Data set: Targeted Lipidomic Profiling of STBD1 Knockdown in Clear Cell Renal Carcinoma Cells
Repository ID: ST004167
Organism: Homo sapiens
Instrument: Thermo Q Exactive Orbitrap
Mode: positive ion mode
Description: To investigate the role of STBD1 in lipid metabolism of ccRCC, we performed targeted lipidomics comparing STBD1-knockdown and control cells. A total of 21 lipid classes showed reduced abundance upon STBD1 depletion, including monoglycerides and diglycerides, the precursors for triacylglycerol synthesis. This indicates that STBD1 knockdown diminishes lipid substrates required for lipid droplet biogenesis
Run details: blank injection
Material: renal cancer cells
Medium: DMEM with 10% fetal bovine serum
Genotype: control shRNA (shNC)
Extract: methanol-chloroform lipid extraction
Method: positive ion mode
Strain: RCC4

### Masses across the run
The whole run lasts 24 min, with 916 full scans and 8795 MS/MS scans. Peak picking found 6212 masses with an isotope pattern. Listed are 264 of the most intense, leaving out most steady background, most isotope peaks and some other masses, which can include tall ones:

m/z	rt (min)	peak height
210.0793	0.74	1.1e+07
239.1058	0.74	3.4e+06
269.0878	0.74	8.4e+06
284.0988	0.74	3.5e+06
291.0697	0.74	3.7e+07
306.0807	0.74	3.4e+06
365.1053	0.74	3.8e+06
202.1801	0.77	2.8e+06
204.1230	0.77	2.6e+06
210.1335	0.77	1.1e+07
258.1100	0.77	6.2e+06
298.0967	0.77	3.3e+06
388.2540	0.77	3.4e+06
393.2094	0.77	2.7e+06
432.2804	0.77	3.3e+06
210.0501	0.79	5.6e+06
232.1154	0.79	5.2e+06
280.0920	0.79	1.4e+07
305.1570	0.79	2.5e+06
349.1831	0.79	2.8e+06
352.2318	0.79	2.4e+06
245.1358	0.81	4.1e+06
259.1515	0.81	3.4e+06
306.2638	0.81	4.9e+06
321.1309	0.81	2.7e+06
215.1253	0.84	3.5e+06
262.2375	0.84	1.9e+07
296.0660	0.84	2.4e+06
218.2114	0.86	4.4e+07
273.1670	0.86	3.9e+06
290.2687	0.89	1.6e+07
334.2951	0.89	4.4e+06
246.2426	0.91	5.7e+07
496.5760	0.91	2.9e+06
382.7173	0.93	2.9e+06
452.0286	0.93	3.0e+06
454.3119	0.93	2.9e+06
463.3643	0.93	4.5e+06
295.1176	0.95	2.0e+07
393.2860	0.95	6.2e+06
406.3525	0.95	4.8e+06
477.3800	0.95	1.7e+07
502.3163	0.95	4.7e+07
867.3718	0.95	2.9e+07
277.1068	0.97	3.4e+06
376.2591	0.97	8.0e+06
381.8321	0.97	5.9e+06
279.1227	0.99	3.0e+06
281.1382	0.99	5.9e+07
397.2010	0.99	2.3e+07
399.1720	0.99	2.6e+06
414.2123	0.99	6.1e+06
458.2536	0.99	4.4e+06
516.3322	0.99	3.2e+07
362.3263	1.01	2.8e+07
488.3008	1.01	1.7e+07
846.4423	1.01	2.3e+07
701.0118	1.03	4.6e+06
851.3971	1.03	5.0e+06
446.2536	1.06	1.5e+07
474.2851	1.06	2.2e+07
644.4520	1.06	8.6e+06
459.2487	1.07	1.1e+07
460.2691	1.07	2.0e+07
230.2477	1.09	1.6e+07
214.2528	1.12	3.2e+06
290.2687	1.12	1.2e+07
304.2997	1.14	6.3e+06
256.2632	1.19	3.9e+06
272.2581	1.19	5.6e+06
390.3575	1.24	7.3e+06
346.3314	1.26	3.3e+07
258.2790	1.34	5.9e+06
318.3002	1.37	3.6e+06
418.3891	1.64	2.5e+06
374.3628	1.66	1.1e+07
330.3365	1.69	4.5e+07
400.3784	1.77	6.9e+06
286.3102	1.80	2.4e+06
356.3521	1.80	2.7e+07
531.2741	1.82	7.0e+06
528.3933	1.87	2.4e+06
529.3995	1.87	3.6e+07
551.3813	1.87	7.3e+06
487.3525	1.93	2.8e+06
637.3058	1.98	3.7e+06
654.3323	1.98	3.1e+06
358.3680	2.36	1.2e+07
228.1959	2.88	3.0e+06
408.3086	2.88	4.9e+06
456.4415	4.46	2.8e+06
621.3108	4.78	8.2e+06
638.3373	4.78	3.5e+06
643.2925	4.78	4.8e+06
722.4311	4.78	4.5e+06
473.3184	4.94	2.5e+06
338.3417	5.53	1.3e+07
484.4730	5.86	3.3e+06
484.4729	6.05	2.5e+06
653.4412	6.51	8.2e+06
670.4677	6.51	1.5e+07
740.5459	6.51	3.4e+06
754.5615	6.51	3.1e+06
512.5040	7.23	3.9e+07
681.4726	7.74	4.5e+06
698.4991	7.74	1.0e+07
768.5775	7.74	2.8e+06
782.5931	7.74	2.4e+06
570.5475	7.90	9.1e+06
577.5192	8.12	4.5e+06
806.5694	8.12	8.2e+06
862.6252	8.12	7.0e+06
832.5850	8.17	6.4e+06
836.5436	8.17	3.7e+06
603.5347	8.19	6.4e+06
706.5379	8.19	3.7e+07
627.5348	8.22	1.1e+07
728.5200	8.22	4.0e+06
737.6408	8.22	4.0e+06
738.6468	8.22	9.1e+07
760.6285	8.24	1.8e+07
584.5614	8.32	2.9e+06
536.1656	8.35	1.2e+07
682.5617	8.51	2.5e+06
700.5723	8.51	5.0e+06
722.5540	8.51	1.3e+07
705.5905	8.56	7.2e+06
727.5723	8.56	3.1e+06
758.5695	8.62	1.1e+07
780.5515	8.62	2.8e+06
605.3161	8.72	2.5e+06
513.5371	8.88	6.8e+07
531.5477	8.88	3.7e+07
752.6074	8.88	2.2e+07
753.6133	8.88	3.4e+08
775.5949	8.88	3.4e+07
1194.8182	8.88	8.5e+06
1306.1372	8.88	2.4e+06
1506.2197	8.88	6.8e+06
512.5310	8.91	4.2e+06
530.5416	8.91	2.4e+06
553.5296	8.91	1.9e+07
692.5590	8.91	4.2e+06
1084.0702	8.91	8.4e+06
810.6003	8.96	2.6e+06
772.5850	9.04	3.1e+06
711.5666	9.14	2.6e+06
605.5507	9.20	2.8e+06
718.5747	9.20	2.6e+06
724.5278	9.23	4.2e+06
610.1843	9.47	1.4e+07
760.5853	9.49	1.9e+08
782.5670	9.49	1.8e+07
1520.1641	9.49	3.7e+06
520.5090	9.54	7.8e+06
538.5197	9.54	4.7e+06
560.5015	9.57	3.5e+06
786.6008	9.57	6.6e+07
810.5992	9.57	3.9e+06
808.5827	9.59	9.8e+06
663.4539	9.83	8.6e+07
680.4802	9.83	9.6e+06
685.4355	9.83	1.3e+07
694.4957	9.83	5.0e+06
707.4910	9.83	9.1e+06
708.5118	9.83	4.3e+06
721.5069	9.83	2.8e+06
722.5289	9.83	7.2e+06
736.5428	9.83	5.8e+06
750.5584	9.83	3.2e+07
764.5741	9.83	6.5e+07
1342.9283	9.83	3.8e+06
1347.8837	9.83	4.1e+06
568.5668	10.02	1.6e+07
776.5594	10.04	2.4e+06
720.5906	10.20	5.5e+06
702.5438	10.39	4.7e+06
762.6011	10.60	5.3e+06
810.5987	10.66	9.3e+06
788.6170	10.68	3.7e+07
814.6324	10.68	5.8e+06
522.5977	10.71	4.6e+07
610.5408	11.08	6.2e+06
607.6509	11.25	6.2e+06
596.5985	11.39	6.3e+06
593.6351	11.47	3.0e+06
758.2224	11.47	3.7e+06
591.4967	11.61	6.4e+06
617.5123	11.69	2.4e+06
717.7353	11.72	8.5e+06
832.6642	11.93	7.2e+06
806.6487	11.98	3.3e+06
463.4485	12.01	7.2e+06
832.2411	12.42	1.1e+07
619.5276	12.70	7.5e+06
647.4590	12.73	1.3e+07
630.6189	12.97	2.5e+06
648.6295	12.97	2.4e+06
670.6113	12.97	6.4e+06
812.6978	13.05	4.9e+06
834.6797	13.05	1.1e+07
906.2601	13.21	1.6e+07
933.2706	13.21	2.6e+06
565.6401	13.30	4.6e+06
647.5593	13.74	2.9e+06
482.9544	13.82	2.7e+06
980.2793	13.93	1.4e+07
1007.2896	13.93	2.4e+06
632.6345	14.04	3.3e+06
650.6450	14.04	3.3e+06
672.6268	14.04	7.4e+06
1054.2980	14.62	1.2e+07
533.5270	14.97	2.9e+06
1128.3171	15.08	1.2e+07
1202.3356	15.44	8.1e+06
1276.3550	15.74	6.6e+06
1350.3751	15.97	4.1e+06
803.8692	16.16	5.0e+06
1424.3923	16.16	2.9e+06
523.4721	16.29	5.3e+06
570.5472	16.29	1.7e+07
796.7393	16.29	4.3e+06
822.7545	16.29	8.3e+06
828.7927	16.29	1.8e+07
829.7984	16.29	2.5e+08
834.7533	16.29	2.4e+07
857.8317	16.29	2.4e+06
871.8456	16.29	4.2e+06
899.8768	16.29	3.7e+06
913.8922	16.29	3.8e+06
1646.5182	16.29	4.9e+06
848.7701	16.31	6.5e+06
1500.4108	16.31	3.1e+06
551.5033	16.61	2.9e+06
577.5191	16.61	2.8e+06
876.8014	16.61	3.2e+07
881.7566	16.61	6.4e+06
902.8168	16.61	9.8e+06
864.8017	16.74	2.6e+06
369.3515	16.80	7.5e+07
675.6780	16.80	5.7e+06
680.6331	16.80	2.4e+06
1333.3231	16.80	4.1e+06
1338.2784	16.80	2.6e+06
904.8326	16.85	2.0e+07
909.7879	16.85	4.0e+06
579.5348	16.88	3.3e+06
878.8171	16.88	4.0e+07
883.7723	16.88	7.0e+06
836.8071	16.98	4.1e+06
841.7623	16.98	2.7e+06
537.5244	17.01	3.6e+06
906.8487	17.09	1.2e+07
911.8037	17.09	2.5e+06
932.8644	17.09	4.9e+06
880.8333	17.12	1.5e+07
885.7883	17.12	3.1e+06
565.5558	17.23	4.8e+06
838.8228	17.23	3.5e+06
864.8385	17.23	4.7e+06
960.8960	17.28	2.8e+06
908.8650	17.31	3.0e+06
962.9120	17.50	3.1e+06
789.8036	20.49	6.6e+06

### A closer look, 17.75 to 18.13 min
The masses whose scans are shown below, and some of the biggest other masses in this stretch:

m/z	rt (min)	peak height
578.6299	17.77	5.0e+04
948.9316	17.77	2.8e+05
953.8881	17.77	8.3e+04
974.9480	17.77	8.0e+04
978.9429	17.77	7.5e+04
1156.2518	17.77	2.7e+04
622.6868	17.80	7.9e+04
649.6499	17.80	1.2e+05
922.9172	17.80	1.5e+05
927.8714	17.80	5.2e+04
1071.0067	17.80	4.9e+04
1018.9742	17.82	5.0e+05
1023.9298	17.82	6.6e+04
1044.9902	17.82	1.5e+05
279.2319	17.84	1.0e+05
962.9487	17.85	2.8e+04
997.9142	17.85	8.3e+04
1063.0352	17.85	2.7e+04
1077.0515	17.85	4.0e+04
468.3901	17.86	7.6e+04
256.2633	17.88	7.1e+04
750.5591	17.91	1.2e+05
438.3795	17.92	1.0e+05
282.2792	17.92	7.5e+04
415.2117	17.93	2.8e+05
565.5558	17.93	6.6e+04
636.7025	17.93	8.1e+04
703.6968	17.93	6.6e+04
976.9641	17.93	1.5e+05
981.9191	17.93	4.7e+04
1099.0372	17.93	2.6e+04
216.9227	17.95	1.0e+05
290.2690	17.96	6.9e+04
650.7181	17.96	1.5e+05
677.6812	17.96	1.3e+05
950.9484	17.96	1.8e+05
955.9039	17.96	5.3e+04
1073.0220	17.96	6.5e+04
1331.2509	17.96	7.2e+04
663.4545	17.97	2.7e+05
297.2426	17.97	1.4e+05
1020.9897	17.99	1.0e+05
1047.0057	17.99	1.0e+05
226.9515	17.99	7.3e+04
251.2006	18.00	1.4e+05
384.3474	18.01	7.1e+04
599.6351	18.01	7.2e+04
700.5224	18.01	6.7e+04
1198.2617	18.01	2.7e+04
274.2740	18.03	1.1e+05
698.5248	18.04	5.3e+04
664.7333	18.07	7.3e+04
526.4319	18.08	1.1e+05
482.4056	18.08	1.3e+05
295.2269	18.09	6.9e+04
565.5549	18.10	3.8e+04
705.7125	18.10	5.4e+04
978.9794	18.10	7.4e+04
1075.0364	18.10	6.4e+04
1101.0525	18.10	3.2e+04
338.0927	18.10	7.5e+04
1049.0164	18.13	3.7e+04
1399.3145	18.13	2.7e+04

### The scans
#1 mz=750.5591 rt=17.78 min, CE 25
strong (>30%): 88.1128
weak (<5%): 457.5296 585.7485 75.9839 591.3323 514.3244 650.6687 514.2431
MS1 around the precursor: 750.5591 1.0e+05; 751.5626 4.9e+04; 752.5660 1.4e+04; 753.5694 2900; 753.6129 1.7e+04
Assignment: By mass alone: 88.1128 C5H14N+. Ranked ion formulas (unconfirmed): C47H77NO4P+ 0.22.

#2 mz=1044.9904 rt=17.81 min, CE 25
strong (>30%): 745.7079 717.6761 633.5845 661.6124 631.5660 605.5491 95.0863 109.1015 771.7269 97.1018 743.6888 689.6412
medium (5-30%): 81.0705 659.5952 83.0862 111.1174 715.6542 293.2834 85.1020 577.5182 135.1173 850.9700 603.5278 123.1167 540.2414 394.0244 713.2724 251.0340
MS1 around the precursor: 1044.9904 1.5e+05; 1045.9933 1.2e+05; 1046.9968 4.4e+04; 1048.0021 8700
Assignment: Best ion formula, uncertain: C67H130NO6+.
Peak formulas, by exact mass:
- m/z 81.0705 C6H9+
- m/z 83.0862 C6H11+
- m/z 85.1020 C6H13+
- m/z 95.0863 C7H11+
- m/z 97.1018 C7H13+
- m/z 109.1015 C8H13+
- m/z 111.1174 C8H15+
- m/z 123.1167 C9H15+
- m/z 135.1173 C10H15+
- m/z 633.5845 C41H77O4+
- m/z 745.7079 C49H93O4+
- m/z 771.7269 C51H95O4+

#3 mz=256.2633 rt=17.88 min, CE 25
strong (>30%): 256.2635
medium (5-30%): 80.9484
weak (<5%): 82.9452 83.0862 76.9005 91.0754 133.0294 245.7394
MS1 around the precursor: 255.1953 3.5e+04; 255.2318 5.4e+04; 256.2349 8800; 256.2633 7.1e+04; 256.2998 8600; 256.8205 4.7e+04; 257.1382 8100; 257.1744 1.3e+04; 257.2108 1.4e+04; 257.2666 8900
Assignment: Best ion formula, uncertain: C16H34NO+. Another ion of the same compound would help confirm this.

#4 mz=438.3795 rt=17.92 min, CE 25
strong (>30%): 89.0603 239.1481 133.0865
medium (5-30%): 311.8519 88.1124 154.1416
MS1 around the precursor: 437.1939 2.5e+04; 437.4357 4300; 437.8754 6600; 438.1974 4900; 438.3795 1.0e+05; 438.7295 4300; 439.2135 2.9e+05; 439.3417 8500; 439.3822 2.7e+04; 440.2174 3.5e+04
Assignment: Ion C23H52NO6+, likely [M+NH4]+ of C23H48O6; structure open. Likely class: Organooxygen compounds.
Ranked candidates for C23H48O6 [M+NH4]+:
- 2-[2-[2-[2-(2-tridecoxyethoxy)ethoxy]ethoxy]ethoxy]ethanol, CCCCCCCCCCCCCOCCOCCOCCOCCOCCO, p=13%
- CCCCCCCCCCCC(C)OCCOCCOCCOCCOCCO (in silico), p=8%
- CCCCCCCC(CCCCC)OCCOCCOCCOCCOCCO, p=3%
- something else, p=76%

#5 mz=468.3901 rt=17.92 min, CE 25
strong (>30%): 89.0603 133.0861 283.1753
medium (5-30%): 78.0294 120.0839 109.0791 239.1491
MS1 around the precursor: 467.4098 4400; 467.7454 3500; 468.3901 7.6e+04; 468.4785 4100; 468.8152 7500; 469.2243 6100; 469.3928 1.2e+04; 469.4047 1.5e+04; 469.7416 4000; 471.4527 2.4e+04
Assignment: Ion C24H54NO7+, likely [M+NH4]+ of C24H50O7; structure open.
Ranked candidates for C24H50O7 [M+NH4]+:
- Hexaethylene glycol monododecyl ether, CCCCCCCCCCCCOCCOCCOCCOCCOCCOCCO, p=14%
- CCCCCCCCCCC(C)OCCOCCOCCOCCOCCOCCO (in silico), p=10%
- CC(C)CC(C)CC(CC(C)C)OCCOCCOCCOCCOCCOCCO, p=5%
- something else, p=71%
Peak formulas, by exact mass:
- m/z 239.1491 C10H23O6+

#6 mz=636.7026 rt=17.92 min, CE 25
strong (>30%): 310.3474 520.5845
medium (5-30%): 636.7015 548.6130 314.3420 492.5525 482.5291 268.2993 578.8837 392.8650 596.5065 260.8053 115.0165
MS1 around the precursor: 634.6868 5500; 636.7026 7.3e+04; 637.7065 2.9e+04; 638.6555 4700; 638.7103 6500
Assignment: Ranked ion formulas (unconfirmed): C43H90NO+ 0.75. Assuming C43H90NO+: assigned ions: 520.5845 C36H74N+, 492.5525 C34H70N+, 310.3474 C21H44N+.

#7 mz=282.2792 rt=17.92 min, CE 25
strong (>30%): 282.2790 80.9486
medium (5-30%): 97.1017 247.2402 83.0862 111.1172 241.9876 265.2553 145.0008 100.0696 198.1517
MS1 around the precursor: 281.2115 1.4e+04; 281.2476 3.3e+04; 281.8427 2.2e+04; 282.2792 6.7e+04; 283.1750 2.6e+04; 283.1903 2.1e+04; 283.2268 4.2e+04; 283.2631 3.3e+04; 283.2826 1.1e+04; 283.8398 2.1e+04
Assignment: The ion is C18H36NO+.

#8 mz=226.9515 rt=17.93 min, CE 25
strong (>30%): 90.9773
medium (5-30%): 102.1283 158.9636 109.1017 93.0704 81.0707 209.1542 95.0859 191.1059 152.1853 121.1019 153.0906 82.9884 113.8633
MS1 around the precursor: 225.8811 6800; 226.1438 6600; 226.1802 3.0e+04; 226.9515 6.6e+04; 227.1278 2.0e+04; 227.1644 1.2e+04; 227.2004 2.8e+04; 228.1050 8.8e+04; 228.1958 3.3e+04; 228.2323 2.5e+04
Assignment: Likely salt cluster ion. The spectrum may be mixed.

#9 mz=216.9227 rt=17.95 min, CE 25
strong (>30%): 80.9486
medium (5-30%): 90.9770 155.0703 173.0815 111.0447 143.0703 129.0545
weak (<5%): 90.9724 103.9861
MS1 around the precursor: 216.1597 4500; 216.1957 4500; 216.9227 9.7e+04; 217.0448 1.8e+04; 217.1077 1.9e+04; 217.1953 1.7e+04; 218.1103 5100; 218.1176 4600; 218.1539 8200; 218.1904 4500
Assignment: Probably not a sample metabolite as such: salt cluster ion, C2H2O4ClNa4+.

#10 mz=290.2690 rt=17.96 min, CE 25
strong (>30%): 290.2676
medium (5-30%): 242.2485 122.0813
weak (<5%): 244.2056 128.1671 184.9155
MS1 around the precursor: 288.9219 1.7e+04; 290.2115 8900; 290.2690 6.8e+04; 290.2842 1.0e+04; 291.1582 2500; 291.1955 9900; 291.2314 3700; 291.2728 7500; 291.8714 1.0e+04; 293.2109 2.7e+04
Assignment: Ranked ion formulas (unconfirmed): C16H36NO3+ 0.73. Assuming C16H36NO3+: assigned product ions: 242.2485 C15H32NO+, 122.0813 C4H12NO3+.

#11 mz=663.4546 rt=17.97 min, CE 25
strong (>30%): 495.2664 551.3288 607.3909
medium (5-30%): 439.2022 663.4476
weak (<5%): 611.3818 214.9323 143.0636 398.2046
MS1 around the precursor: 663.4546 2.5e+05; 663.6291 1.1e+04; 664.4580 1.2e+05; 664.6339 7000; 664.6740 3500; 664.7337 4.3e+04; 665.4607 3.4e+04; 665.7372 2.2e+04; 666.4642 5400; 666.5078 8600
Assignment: Likely Tris(2,4-di-tert-butylphenyl)phosphate, CC(C)(C)c1ccc(OP(=O)(Oc2ccc(C(C)(C)C)cc2C(C)(C)C)Oc2ccc(C(C)(C)C)cc2C(C)(C)C)c(C(C)(C)C)c1 (C42H63O4P, [M+H]+).

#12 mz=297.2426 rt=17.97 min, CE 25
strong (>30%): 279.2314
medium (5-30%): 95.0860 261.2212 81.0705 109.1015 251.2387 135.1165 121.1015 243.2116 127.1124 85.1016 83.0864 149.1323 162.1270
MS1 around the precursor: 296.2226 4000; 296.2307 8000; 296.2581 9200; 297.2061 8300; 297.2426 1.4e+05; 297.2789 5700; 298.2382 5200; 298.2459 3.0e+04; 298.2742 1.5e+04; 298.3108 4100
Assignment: The ion is C18H33O3+.
Peak formulas, by exact mass:
- m/z 81.0705 C6H9+
- m/z 83.0864 C6H11+
- m/z 85.1016 C6H13+
- m/z 95.0860 C7H11+
- m/z 109.1015 C8H13+
- m/z 121.1015 C9H13+
- m/z 127.1124 C8H15O+
- m/z 135.1165 C10H15+
- m/z 149.1323 C11H17+
- m/z 243.2116 C18H27+
- m/z 251.2387 C17H31O+

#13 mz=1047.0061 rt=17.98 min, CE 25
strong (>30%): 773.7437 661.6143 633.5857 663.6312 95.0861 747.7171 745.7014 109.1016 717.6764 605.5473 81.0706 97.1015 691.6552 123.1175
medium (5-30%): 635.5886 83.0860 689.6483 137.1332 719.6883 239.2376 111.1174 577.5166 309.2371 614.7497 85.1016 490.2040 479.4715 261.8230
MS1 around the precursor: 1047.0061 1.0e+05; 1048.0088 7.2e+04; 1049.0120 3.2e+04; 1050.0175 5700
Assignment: The ion is C67H132NO6+.
Peak formulas, by exact mass:
- m/z 81.0706 C6H9+
- m/z 83.0860 C6H11+
- m/z 85.1016 C6H13+
- m/z 95.0861 C7H11+
- m/z 97.1015 C7H13+
- m/z 109.1016 C8H13+
- m/z 111.1174 C8H15+
- m/z 123.1175 C9H15+
- m/z 137.1332 C10H17+
- m/z 239.2376 C16H31O+
- m/z 633.5857 C41H77O4+
- m/z 661.6143 C43H81O4+
- m/z 663.6312 C43H83O4+
- m/z 689.6483 C45H85O4+
- m/z 773.7437 C51H97O4+

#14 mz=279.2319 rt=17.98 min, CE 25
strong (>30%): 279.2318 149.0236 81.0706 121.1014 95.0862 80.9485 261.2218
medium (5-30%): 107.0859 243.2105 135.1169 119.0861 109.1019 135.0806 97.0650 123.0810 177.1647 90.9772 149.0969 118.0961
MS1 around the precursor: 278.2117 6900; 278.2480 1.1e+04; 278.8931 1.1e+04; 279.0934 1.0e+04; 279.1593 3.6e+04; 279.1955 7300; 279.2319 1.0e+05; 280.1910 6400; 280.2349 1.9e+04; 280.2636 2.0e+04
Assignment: The ion is C18H31O2+.
Peak formulas, by exact mass:
- m/z 81.0706 C6H9+
- m/z 95.0862 C7H11+
- m/z 97.0650 C6H9O+
- m/z 107.0859 C8H11+
- m/z 109.1019 C8H13+
- m/z 119.0861 C9H11+
- m/z 121.1014 C9H13+
- m/z 123.0810 C8H11O+
- m/z 135.0806 C9H11O+
- m/z 135.1169 C10H15+
- m/z 149.0969 C10H13O+
- m/z 177.1647 C13H21+
- m/z 261.2218 C18H29O+
- m/z 279.2318 C18H31O2+ (precursor)

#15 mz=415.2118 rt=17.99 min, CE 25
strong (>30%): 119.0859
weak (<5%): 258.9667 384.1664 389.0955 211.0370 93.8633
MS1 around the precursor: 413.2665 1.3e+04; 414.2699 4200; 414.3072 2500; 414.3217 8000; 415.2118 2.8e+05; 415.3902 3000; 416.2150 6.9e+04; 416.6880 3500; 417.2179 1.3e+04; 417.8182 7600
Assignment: Best ion formula, uncertain: C24H31O6+.
Ranked candidates for C24H30O6 [M+H]+:
- Dimethyldibenzylidene sorbitol, Cc1ccc(C2OC3COC(c4ccc(C)c(C)c4)OC3C(C(O)CO)O2)cc1C, p=17%
- CCc1ccc(C2OC3COC(c4ccc(CC)cc4)OC3C(C(O)CO)O2)cc1, p=7%
- something else, p=76%
Peak formulas, by exact mass:
- m/z 119.0859 C9H11+

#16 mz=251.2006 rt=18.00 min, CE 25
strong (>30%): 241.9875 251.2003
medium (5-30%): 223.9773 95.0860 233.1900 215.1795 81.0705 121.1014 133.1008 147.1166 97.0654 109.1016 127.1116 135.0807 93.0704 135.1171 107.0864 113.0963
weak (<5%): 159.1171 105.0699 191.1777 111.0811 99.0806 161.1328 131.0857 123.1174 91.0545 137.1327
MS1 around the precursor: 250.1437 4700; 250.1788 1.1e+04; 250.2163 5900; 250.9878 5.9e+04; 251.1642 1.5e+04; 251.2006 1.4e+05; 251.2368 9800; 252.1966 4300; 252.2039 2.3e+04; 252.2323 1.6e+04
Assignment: The ion is C16H27O2+.

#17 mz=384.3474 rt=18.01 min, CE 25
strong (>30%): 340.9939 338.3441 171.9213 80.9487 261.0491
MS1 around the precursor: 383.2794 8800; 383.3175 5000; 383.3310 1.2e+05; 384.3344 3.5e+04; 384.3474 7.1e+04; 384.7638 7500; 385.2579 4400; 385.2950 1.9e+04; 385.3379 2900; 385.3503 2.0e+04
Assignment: Best ion formula, uncertain: C23H46NO3+.

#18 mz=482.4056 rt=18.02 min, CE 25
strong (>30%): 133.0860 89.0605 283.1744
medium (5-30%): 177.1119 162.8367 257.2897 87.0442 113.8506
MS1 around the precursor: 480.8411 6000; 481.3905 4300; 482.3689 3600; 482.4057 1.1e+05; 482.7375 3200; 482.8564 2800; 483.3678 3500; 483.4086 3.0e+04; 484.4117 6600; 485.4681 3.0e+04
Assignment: Ion C25H56NO7+, likely [M+NH4]+ of C25H52O7; structure open. Likely class: Organooxygen compounds. A better scan would help confirm this.
Ranked candidates for C25H52O7 [M+NH4]+:
- CCCCCCCCCCCCCOCCOCCOCCOCCOCCOCCO, p=22%
- CCCCCCCCCCCC(C)OCCOCCOCCOCCOCCOCCO (in silico), p=6%
- something else, p=72%
Peak formulas, by exact mass:
- m/z 87.0442 C4H7O2+

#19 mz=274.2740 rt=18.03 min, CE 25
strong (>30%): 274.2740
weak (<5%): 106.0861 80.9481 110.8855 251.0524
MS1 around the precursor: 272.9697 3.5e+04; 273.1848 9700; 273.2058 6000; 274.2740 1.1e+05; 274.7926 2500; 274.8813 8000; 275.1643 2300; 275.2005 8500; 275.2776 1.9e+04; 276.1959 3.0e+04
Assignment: The ion is C16H36NO2+.

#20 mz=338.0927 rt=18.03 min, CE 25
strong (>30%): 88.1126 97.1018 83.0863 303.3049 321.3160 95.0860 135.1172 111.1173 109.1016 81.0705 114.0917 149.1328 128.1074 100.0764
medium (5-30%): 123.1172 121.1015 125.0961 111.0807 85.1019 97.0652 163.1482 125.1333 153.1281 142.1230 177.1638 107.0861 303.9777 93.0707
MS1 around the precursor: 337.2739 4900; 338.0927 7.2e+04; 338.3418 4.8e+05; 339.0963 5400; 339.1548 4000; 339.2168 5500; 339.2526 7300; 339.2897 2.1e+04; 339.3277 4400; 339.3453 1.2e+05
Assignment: By mass alone: 153.1281 C10H17O+, 142.1230 C8H16NO+, 135.1172 C10H15+, 128.1074 C7H14NO+, 125.1333 C9H17+, 123.1172 C9H15+, 121.1015 C9H13+, 114.0917 C6H12NO+, 111.1173 C8H15+, 111.0807 C7H11O+, 109.1016 C8H13+, 107.0861 C8H11+, 100.0764 C5H10NO+, 97.1018 C7H13+, 97.0652 C6H9O+, 95.0860 C7H11+, 93.0707 C7H9+, 88.1126 C5H14N+, 85.1019 C6H13+, 83.0863 C6H11+, 81.0705 C6H9+. The spectrum may be mixed.

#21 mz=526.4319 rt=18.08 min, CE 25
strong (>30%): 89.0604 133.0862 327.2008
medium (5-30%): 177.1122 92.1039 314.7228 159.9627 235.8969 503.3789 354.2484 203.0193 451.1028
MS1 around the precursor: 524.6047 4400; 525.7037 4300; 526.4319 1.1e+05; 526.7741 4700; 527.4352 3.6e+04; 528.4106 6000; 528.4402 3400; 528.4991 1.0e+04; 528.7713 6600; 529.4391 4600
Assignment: Ion C27H60NO8+, likely [M+NH4]+ of C27H56O8; structure open. A better scan would help confirm this.
Ranked candidates for C27H56O8 [M+NH4]+:
- CCCCCCCCCCCCCOCCOCCOCCOCCOCCOCCOCCO, p=27%
- CC(C)CCCCCCCCCCOCCOCCOCCOCCOCCOCCOCCO, p=6%
- CCCCCCCCCCCC(C)OCCOCCOCCOCCOCCOCCOCCO (in silico), p=4%
- something else, p=63%

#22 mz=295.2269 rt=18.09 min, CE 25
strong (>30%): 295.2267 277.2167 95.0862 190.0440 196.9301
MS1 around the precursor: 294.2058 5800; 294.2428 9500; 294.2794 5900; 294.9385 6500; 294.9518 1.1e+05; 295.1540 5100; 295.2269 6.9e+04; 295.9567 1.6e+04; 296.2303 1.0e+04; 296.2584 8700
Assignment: The ion is C18H31O3+.
Peak formulas, by exact mass:
- m/z 95.0862 C7H11+
- m/z 277.2167 C18H29O2+
- m/z 295.2267 C18H31O3+ (precursor)

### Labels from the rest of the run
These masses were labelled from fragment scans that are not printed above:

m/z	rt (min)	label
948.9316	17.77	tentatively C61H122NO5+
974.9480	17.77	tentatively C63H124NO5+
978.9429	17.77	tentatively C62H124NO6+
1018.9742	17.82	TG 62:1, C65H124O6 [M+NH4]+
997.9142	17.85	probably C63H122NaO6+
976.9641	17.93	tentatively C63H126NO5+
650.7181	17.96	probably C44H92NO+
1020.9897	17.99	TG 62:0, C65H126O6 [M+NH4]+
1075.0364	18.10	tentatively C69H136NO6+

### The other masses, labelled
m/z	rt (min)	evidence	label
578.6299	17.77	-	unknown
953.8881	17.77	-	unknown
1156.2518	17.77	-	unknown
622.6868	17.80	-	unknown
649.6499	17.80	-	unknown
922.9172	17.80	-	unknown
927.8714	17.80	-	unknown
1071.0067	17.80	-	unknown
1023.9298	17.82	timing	probably [M+Na]+ of the molecule that gives 1018.9742 (TG 62:1)
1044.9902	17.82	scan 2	tentatively C67H130NO6+
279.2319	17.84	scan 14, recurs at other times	C18H31O2+ (perhaps background, or a peak's tail)
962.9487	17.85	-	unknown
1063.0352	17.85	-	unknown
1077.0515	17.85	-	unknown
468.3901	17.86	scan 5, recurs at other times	probably C24H50O7 [M+NH4]+ (perhaps background, or a peak's tail)
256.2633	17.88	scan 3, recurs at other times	tentatively C16H34NO+ (perhaps background, or a peak's tail)
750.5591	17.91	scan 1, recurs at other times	unknown (perhaps background, or a peak's tail)
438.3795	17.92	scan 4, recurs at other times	probably C23H48O6 [M+NH4]+ (perhaps background, or a peak's tail)
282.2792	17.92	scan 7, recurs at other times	probably C18H36NO+ (perhaps background, or a peak's tail)
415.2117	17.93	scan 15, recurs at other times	tentatively C24H31O6+ (perhaps background, or a peak's tail)
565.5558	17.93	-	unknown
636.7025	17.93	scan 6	unknown
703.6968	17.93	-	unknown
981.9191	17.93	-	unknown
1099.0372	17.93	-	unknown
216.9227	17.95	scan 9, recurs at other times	probably a salt cluster ion (perhaps background, or a peak's tail)
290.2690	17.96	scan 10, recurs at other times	unknown (perhaps background, or a peak's tail)
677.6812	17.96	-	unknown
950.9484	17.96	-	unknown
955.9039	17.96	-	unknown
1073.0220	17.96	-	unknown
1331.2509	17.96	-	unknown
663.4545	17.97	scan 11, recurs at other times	likely Tris(2,4-di-tert-butylphenyl)phosphate, C42H63O4P [M+H]+, usually a lab contaminant (perhaps background, or a peak's tail)
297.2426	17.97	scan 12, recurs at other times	C18H33O3+ (perhaps background, or a peak's tail)
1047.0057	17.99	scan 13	C67H132NO6+
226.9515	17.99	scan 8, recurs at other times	probably a salt cluster ion (perhaps background, or a peak's tail)
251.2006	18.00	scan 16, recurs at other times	probably C16H27O2+ (perhaps background, or a peak's tail)
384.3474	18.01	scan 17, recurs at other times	tentatively C23H46NO3+ (perhaps background, or a peak's tail)
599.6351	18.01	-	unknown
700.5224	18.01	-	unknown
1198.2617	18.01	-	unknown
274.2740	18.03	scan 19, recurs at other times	probably C16H36NO2+ (perhaps background, or a peak's tail)
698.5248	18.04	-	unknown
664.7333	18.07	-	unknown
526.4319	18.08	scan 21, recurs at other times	probably C27H56O8 [M+NH4]+ (perhaps background, or a peak's tail)
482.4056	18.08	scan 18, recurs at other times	probably C25H52O7 [M+NH4]+ (perhaps background, or a peak's tail)
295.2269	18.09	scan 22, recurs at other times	C18H31O3+ (perhaps background, or a peak's tail)
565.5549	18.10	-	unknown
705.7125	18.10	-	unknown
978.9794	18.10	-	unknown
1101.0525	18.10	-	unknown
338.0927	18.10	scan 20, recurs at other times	unknown (perhaps background, or a peak's tail)
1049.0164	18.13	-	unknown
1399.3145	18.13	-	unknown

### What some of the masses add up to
- At 17.82 min, 2 masses probably come from one molecule, TG 62:1 (C65H124O6): 1018.9742 [M+NH4]+ and 1023.9298 [M+Na]+.